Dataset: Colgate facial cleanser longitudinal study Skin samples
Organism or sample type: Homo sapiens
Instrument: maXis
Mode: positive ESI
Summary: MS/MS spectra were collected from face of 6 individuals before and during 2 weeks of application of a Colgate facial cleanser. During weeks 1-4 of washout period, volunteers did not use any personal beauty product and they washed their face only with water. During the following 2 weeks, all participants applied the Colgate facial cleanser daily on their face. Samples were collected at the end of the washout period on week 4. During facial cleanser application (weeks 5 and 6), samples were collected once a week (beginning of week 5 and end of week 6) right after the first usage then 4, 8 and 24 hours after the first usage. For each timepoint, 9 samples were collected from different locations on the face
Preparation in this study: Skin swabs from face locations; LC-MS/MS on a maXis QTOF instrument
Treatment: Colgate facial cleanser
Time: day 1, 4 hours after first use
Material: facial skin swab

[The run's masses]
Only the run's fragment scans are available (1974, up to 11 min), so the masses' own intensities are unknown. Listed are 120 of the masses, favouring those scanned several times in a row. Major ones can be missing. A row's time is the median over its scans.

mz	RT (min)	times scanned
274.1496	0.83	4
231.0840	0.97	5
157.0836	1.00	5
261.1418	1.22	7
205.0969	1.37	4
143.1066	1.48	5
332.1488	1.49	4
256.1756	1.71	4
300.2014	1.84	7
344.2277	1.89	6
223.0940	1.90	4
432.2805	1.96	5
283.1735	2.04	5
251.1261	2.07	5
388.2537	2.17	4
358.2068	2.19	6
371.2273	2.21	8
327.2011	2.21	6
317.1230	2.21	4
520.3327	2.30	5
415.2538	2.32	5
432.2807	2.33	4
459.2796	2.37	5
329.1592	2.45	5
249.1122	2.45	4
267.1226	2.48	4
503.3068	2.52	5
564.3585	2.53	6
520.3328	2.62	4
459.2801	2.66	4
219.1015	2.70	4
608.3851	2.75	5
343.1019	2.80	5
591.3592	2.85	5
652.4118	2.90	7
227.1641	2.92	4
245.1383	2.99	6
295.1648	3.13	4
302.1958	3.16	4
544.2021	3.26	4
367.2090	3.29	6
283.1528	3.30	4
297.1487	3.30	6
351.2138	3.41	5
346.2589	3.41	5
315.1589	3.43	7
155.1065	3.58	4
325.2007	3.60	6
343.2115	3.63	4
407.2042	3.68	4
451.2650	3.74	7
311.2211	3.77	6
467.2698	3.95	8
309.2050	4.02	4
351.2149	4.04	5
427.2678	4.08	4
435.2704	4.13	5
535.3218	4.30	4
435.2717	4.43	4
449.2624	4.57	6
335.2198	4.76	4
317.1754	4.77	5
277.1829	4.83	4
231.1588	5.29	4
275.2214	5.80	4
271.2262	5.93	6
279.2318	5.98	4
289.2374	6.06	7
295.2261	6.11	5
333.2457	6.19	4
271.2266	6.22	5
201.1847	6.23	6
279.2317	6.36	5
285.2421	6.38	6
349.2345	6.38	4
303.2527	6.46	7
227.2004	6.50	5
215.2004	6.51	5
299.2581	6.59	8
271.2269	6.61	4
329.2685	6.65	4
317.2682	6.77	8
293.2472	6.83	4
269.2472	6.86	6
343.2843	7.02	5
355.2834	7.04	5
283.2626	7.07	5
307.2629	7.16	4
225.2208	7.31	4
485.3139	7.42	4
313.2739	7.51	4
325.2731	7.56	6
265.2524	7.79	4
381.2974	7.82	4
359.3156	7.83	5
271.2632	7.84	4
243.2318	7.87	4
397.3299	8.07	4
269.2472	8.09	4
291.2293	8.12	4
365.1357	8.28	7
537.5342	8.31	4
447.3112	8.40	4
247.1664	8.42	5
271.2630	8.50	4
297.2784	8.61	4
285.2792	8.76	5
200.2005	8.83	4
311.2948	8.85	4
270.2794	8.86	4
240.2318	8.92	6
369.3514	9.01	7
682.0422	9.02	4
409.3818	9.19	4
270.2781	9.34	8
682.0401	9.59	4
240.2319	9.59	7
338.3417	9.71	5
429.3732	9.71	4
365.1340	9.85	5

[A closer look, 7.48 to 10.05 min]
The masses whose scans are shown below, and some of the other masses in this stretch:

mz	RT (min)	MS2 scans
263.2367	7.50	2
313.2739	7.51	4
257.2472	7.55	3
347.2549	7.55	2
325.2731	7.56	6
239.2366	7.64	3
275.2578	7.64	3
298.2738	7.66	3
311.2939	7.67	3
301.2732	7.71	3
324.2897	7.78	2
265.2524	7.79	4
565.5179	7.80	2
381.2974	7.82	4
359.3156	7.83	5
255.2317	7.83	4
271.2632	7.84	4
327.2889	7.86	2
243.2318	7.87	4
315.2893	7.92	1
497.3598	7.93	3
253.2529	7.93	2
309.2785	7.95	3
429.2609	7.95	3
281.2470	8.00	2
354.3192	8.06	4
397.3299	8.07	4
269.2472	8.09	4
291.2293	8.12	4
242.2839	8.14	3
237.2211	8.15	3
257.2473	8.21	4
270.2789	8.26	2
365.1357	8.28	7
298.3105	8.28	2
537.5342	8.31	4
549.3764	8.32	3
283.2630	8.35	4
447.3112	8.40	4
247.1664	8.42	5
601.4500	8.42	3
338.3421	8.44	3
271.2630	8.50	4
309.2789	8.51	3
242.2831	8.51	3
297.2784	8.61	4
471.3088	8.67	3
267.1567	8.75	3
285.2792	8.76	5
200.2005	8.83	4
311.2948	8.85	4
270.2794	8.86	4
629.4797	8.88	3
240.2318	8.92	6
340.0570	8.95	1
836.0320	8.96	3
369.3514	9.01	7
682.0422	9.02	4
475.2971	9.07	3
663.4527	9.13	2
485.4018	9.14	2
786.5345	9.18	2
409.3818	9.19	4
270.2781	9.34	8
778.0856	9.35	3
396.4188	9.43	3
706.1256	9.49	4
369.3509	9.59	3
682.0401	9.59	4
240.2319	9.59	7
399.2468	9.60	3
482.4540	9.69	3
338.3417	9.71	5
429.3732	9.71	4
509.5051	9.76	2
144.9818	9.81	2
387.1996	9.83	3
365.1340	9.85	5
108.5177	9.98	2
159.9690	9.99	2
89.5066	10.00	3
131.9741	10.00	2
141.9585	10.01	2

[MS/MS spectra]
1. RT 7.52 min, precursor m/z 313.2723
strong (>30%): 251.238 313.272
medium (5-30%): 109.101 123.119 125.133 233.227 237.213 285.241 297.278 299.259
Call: Composition C19H37O3+; not identified further.
Annotated peaks: 109.101 = C8H13+; 125.133 = C9H17+; 233.227 = C17H29+; 251.238 = C17H31O+ loss of C2H6O2; 285.241 = C17H33O3+ loss of C2H4; 299.259 = C18H35O3+ loss of CH2; 313.272 = C19H37O3+ (precursor)

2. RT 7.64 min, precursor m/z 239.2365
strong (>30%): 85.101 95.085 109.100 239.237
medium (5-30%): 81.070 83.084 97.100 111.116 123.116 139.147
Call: Composition C16H31O+; not identified further. Likely class: Fatty Acyls.
Annotated peaks: 81.070 = C6H9+; 85.101 = C6H13+; 95.085 = C7H11+; 97.100 = C7H13+; 109.100 = C8H13+; 111.116 = C8H15+; 123.116 = C9H15+; 239.237 = C16H31O+ (precursor)

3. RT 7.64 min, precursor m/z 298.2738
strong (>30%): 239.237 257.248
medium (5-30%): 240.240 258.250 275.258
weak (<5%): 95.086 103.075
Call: Composition C18H36NO2+; not identified further.
Annotated peaks: 95.086 = C7H11+; 239.237 = C16H31O+ loss of C2H5NO; 257.248 = C16H33O2+ loss of C2H3N

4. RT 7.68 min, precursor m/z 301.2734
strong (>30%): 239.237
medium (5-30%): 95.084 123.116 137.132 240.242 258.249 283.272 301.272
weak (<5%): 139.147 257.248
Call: Likely formula C18H36O3 ([M+H]+, ion C18H37O3+).
Annotated peaks: 95.084 = C7H11+; 123.116 = C9H15+; 137.132 = C10H17+; 139.147 = C10H19+; 239.237 = C16H31O+ loss of C2H6O2; 301.272 = C18H37O3+ (precursor)

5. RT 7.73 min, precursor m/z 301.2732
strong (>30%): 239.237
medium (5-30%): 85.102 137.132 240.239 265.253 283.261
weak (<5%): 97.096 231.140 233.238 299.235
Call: Likely formula C18H36O3 ([M+H]+, ion C18H37O3+).
Annotated peaks: 85.102 = C6H13+; 137.132 = C10H17+; 239.237 = C16H31O+ loss of C2H6O2; 265.253 = C18H33O+ loss of 2 H2O; 283.261 = C18H35O2+ loss of H2O

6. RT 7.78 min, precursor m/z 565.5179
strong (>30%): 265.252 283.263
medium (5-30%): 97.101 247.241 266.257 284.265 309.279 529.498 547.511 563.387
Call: Composition C36H69O4+; not identified further. Likely class: Fatty Acyls.
Annotated peaks: 97.101 = C7H13+; 247.241 = C18H31+; 265.252 = C18H33O+; 283.263 = C18H35O2+; 309.279 = C20H37O2+; 529.498 = C36H65O2+ loss of 2 H2O; 547.511 = C36H67O3+ loss of H2O

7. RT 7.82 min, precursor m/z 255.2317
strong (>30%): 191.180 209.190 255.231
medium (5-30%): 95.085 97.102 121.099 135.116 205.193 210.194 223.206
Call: Composition C16H31O2+; not identified further. Likely class: Fatty Acyls.
Annotated peaks: 95.085 = C7H11+; 97.102 = C7H13+; 135.116 = C10H15+; 191.180 = C14H23+; 205.193 = C15H25+; 209.190 = C14H25O+ loss of C2H6O; 223.206 = C15H27O+ loss of CH4O; 255.231 = C16H31O2+ (precursor)

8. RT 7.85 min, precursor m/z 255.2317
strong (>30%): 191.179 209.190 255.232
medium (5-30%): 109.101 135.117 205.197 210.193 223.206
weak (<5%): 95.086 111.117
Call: Composition C16H31O2+; not identified further. Likely class: Fatty Acyls.
Annotated peaks: 95.086 = C7H11+; 109.101 = C8H13+; 111.117 = C8H15+; 135.117 = C10H15+; 191.179 = C14H23+; 209.190 = C14H25O+ loss of C2H6O; 223.206 = C15H27O+ loss of CH4O; 255.232 = C16H31O2+ (precursor)

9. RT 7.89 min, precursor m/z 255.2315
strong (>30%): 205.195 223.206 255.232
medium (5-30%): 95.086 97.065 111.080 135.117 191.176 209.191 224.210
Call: Composition C16H31O2+; not identified further. Likely class: Fatty Acyls.
Annotated peaks: 95.086 = C7H11+; 97.065 = C6H9O+; 111.080 = C7H11O+; 135.117 = C10H15+; 205.195 = C15H25+; 209.191 = C14H25O+ loss of C2H6O; 223.206 = C15H27O+ loss of CH4O; 255.232 = C16H31O2+ (precursor)

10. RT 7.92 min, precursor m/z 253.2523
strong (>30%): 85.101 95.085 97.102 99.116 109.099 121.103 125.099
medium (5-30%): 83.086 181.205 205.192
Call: Likely formula C17H32O ([M+H]+, ion C17H33O+).
Candidates for C17H32O [M+H]+, with the chance of each: heptadec-8-en-2-one, CCCCCCCCC=CCCCCCC(C)=O 9%; heptadec-10-en-2-one, CCCCCCC=CCCCCCCCC(C)=O 6%; heptadec-9-en-2-one, CCCCCCCC=CCCCCCCC(C)=O 6%; heptadec-12-en-2-one, CCCCC=CCCCCCCCCCC(C)=O 5%; something else 74%
Annotated peaks: 83.086 = C6H11+; 85.101 = C6H13+; 95.085 = C7H11+; 97.102 = C7H13+; 99.116 = C7H15+

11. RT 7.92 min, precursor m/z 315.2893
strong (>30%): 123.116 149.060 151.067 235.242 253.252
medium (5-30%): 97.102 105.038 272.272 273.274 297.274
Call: Best ion formula, uncertain: C19H39O3+.

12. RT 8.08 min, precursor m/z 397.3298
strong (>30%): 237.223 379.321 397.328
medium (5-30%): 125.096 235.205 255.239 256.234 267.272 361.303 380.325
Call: Composition C24H45O4+; not identified further.
Candidates for C24H44O4 [M+H]+, with the chance of each: Rickiol E3, CC1CC(O)CC(O)CCCCCCCCCCCCCCCC=CC(=O)O1 18%; Rickiol E2, CC(O)CC1CC(O)CCCCCCCCCCCCCCCC=CC(=O)O1 13%; Rickiol E, CC(O)CC(O)CC1CCCCCCCCCCCCCCCC=CC(=O)O1 6%; something else 63%
Annotated peaks: 125.096 = C8H13O+; 235.205 = C16H27O+; 379.321 = C24H43O3+ loss of H2O; 397.328 = C24H45O4+ (precursor)

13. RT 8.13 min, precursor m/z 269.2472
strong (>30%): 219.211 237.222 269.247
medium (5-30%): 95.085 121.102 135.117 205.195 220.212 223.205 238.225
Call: Composition C17H33O2+; not identified further. Likely class: Fatty Acyls.
Annotated peaks: 95.085 = C7H11+; 121.102 = C9H13+; 135.117 = C10H15+; 205.195 = C15H25+; 219.211 = C16H27+; 223.205 = C15H27O+ loss of C2H6O; 237.222 = C16H29O+ loss of CH4O; 269.247 = C17H33O2+ (precursor)

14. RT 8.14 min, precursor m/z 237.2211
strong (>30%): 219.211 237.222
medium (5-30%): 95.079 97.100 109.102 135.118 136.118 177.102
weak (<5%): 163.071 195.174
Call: Composition C16H29O+; not identified further.
Annotated peaks: 97.100 = C7H13+; 109.102 = C8H13+; 195.174 = C13H23O+ loss of C3H6; 219.211 = C16H27+ loss of H2O; 237.222 = C16H29O+ (precursor)

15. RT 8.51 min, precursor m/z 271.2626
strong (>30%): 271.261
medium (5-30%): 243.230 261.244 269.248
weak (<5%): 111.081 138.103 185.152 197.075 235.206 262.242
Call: Likely formula C17H34O2 ([M+H]+, ion C17H35O2+). Likely class: Fatty Acyls.
Candidates for C17H34O2 [M+H]+, with the chance of each: Ethyl pentadecanoate, CCCCCCCCCCCCCCC(=O)OCC 48%; something else 52%
Annotated peaks: 111.081 = C7H11O+; 185.152 = C11H21O2+ loss of C6H14; 243.230 = C15H31O2+ loss of C2H4; 271.261 = C17H35O2+ (precursor)

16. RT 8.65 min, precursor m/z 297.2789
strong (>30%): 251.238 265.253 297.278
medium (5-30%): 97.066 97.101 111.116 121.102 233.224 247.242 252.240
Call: Composition C19H37O2+; not identified further. Likely class: Fatty Acyls.
Annotated peaks: 97.101 = C7H13+; 111.116 = C8H15+; 121.102 = C9H13+; 247.242 = C18H31+; 251.238 = C17H31O+ loss of C2H6O; 265.253 = C18H33O+ loss of CH4O; 297.278 = C19H37O2+ (precursor)

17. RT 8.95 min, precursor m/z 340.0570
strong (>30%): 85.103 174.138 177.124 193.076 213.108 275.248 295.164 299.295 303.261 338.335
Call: No confident match or formula.

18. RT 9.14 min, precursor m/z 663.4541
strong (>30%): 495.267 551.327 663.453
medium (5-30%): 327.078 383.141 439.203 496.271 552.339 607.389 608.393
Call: [M+H]+ of Tris(2,4-di-tert-butylphenyl)phosphate (C42H63O4P); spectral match. CC(C)(C)c1ccc(OP(=O)(Oc2ccc(C(C)(C)C)cc2C(C)(C)C)Oc2ccc(C(C)(C)C)cc2C(C)(C)C)c(C(C)(C)C)c1. Belongs to Organic acids and derivatives > Organic phosphoric acids and derivatives.
Annotated peaks: 383.141 = C22H24O4P+; 439.203 = C26H32O4P+; 495.267 = C30H40O4P+; 551.327 = C34H48O4P+; 607.389 = C38H56O4P+ loss of C4H8; 663.453 = C42H64O4P+ (precursor)

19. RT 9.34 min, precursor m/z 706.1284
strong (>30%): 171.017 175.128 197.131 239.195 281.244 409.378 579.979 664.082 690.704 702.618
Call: Ion C29H33BrF3KN5O5+; neutral C29H33BrF3N5O5, RDBE 14; structure open.
Annotated peaks: 175.128 = C10H17F2+; 239.195 = C11H25F2N2O+; 579.979 = C20H15BrF3KN5O5+; 664.082 = C26H27BrF3KN5O5+ loss of C3H6

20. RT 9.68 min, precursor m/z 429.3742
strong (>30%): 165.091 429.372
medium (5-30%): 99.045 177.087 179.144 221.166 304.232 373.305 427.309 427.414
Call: Composition C29H49O2+; not identified further. This scan alone may not settle the call.

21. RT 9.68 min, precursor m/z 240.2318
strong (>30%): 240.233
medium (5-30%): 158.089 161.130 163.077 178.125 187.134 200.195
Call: Best ion formula, uncertain: C15H30NO+. This scan alone may not settle the call.

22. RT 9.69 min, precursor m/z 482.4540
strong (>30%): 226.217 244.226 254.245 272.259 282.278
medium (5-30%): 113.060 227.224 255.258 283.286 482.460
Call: Likely formula C30H59NO3 ([M+H]+, ion C30H60NO3+). Likely class: Fatty Acyls.
Candidates for C30H59NO3 [M+H]+, with the chance of each: CCCCCCCCCCCCCCCC(=O)OCCNC(=O)CCCCCCCCCCC (in silico) 16%; something else 84%
Annotated peaks: 113.060 = C6H9O2+; 226.217 = C14H28NO+; 244.226 = C14H30NO2+; 272.259 = C16H34NO2+; 282.278 = C18H36NO+; 482.460 = C30H60NO3+ (precursor)

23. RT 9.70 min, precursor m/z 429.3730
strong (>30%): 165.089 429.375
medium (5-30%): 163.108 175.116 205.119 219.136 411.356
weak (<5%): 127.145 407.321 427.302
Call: Best ion formula, uncertain: C29H49O2+.

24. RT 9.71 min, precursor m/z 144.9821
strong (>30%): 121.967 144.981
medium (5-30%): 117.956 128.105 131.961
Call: Best ion formula, uncertain: C2H7ClO3P+. This scan alone may not settle the call. Some main peaks are unassigned, so the spectrum may be mixed.

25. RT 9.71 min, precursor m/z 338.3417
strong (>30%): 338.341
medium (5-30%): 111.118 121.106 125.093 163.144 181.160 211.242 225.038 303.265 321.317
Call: Best ion formula, uncertain: C22H44NO+.

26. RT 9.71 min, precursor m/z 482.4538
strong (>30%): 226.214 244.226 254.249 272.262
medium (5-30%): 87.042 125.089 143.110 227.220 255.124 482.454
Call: Composition C30H60NO3+; not identified further. This scan alone may not settle the call. Some main peaks are unassigned, so the spectrum may be mixed.

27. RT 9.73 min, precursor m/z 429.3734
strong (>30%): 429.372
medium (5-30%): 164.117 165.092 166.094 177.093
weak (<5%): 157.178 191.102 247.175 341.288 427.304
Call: Best ion formula, uncertain: C29H49O2+.

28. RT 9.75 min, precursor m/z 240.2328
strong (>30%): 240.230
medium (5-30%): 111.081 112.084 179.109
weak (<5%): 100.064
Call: Best ion formula, uncertain: C15H30NO+. This scan alone may not settle the call.

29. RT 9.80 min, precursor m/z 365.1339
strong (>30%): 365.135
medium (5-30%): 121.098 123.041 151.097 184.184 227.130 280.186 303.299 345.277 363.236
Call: Best ion formula, uncertain: C20H22NaO5+. This ion alone may not settle the call.

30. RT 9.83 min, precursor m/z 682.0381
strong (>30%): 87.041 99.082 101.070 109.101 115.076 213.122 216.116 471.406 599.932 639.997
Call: By mass alone: 115.076 C6H11O2+, 109.101 C8H13+, 101.070 C4H9N2O+.

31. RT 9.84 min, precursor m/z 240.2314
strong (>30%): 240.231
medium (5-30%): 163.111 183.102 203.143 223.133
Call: Best ion formula, uncertain: C15H30NO+.

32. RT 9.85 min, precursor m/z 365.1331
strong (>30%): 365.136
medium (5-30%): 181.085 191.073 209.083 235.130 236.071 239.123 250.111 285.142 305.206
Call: Best ion formula, uncertain: C20H22NaO5+. This ion alone may not settle the call.

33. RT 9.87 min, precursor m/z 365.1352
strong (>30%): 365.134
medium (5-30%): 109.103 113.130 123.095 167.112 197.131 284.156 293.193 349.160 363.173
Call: Best ion formula, uncertain: C20H22NaO5+. This ion alone may not settle the call.

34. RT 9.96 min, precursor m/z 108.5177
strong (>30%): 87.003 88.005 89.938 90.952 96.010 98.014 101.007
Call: Likely inorganic or metal-containing ion. This scan alone may not settle the call.

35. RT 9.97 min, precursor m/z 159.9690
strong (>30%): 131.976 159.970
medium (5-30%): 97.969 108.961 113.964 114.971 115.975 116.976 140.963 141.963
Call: Likely inorganic or metal-containing ion.

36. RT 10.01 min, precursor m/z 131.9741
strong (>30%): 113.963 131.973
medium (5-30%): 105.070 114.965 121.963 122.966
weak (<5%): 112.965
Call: Likely iron adduct ion: FeC2H6NO2+. This scan alone may not settle the call.

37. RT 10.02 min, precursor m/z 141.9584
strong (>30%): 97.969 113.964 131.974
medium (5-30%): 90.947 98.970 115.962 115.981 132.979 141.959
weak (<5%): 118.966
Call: Likely inorganic or metal-containing ion.

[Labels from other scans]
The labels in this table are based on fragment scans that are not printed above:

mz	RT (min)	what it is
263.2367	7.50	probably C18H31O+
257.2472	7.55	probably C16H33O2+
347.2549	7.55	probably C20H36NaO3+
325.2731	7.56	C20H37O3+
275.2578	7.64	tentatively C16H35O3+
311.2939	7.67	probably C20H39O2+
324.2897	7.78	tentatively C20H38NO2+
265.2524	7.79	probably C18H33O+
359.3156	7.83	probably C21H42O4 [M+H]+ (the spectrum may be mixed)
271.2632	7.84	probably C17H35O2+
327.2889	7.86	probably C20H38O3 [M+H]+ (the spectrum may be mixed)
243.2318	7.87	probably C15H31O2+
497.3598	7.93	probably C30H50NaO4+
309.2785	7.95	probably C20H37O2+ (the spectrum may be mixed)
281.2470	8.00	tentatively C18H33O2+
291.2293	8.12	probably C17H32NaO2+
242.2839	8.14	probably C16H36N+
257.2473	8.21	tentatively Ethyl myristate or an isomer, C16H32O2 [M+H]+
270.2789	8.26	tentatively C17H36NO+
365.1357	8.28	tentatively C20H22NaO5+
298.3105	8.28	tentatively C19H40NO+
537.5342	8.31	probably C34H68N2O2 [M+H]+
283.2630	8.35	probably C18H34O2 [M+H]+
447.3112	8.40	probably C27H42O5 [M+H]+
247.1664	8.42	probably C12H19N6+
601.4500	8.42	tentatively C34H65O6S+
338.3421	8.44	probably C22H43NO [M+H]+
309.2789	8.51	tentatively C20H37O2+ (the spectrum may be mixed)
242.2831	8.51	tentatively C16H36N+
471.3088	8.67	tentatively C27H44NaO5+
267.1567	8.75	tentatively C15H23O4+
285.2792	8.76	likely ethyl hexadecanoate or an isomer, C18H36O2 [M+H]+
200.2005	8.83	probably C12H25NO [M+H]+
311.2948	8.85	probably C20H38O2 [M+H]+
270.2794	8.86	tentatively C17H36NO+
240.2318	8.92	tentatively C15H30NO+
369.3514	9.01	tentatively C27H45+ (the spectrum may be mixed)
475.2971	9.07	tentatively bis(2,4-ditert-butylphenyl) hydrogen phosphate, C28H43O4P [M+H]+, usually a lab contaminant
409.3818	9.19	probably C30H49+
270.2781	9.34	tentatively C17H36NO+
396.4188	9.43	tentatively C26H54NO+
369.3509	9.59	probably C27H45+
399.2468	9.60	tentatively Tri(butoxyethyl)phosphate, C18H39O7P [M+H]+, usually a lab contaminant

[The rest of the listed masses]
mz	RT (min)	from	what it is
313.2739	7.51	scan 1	C19H37O3+
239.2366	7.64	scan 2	C16H31O+
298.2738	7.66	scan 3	C18H36NO2+
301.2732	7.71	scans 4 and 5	probably C18H36O3 [M+H]+
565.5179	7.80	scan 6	C36H69O4+
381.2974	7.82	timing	probably [M+Na]+ of the molecule that gives 359.3156 (C21H42O4)
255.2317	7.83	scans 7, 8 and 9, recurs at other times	C16H31O2+ (perhaps background, or a peak's tail)
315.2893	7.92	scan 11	tentatively C19H39O3+
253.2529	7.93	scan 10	probably C17H32O [M+H]+
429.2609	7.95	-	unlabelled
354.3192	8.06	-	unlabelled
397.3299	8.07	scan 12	C24H45O4+
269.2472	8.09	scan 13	C17H33O2+
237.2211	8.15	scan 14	C16H29O+
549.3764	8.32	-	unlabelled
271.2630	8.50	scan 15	probably C17H34O2 [M+H]+
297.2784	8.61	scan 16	C19H37O2+
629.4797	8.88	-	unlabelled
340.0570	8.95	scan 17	unlabelled
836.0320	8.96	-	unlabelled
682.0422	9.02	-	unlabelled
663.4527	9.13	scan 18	putatively Tris(2,4-di-tert-butylphenyl)phosphate, C42H63O4P [M+H]+, usually a lab contaminant
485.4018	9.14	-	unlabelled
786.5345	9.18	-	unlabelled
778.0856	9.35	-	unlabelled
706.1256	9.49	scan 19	C29H33BrF3KN5O5+
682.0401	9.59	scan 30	unlabelled
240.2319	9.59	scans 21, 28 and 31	tentatively C15H30NO+
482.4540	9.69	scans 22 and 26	probably C30H59NO3 [M+H]+
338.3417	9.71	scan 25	tentatively C22H44NO+
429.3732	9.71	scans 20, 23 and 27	probably C29H49O2+
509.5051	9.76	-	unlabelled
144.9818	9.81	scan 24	tentatively C2H7ClO3P+ (the spectrum may be mixed)
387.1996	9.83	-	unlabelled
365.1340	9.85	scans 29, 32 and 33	tentatively C20H22NaO5+
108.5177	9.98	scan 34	probably an inorganic or metal-containing ion
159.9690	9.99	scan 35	probably an inorganic or metal-containing ion
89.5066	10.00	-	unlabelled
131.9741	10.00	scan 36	probably an iron adduct ion
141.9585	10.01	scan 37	probably an inorganic or metal-containing ion

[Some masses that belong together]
- At 7.83 min, 2 masses probably come from one molecule, C21H42O4: 359.3156 [M+H]+ and 381.2974 [M+Na]+.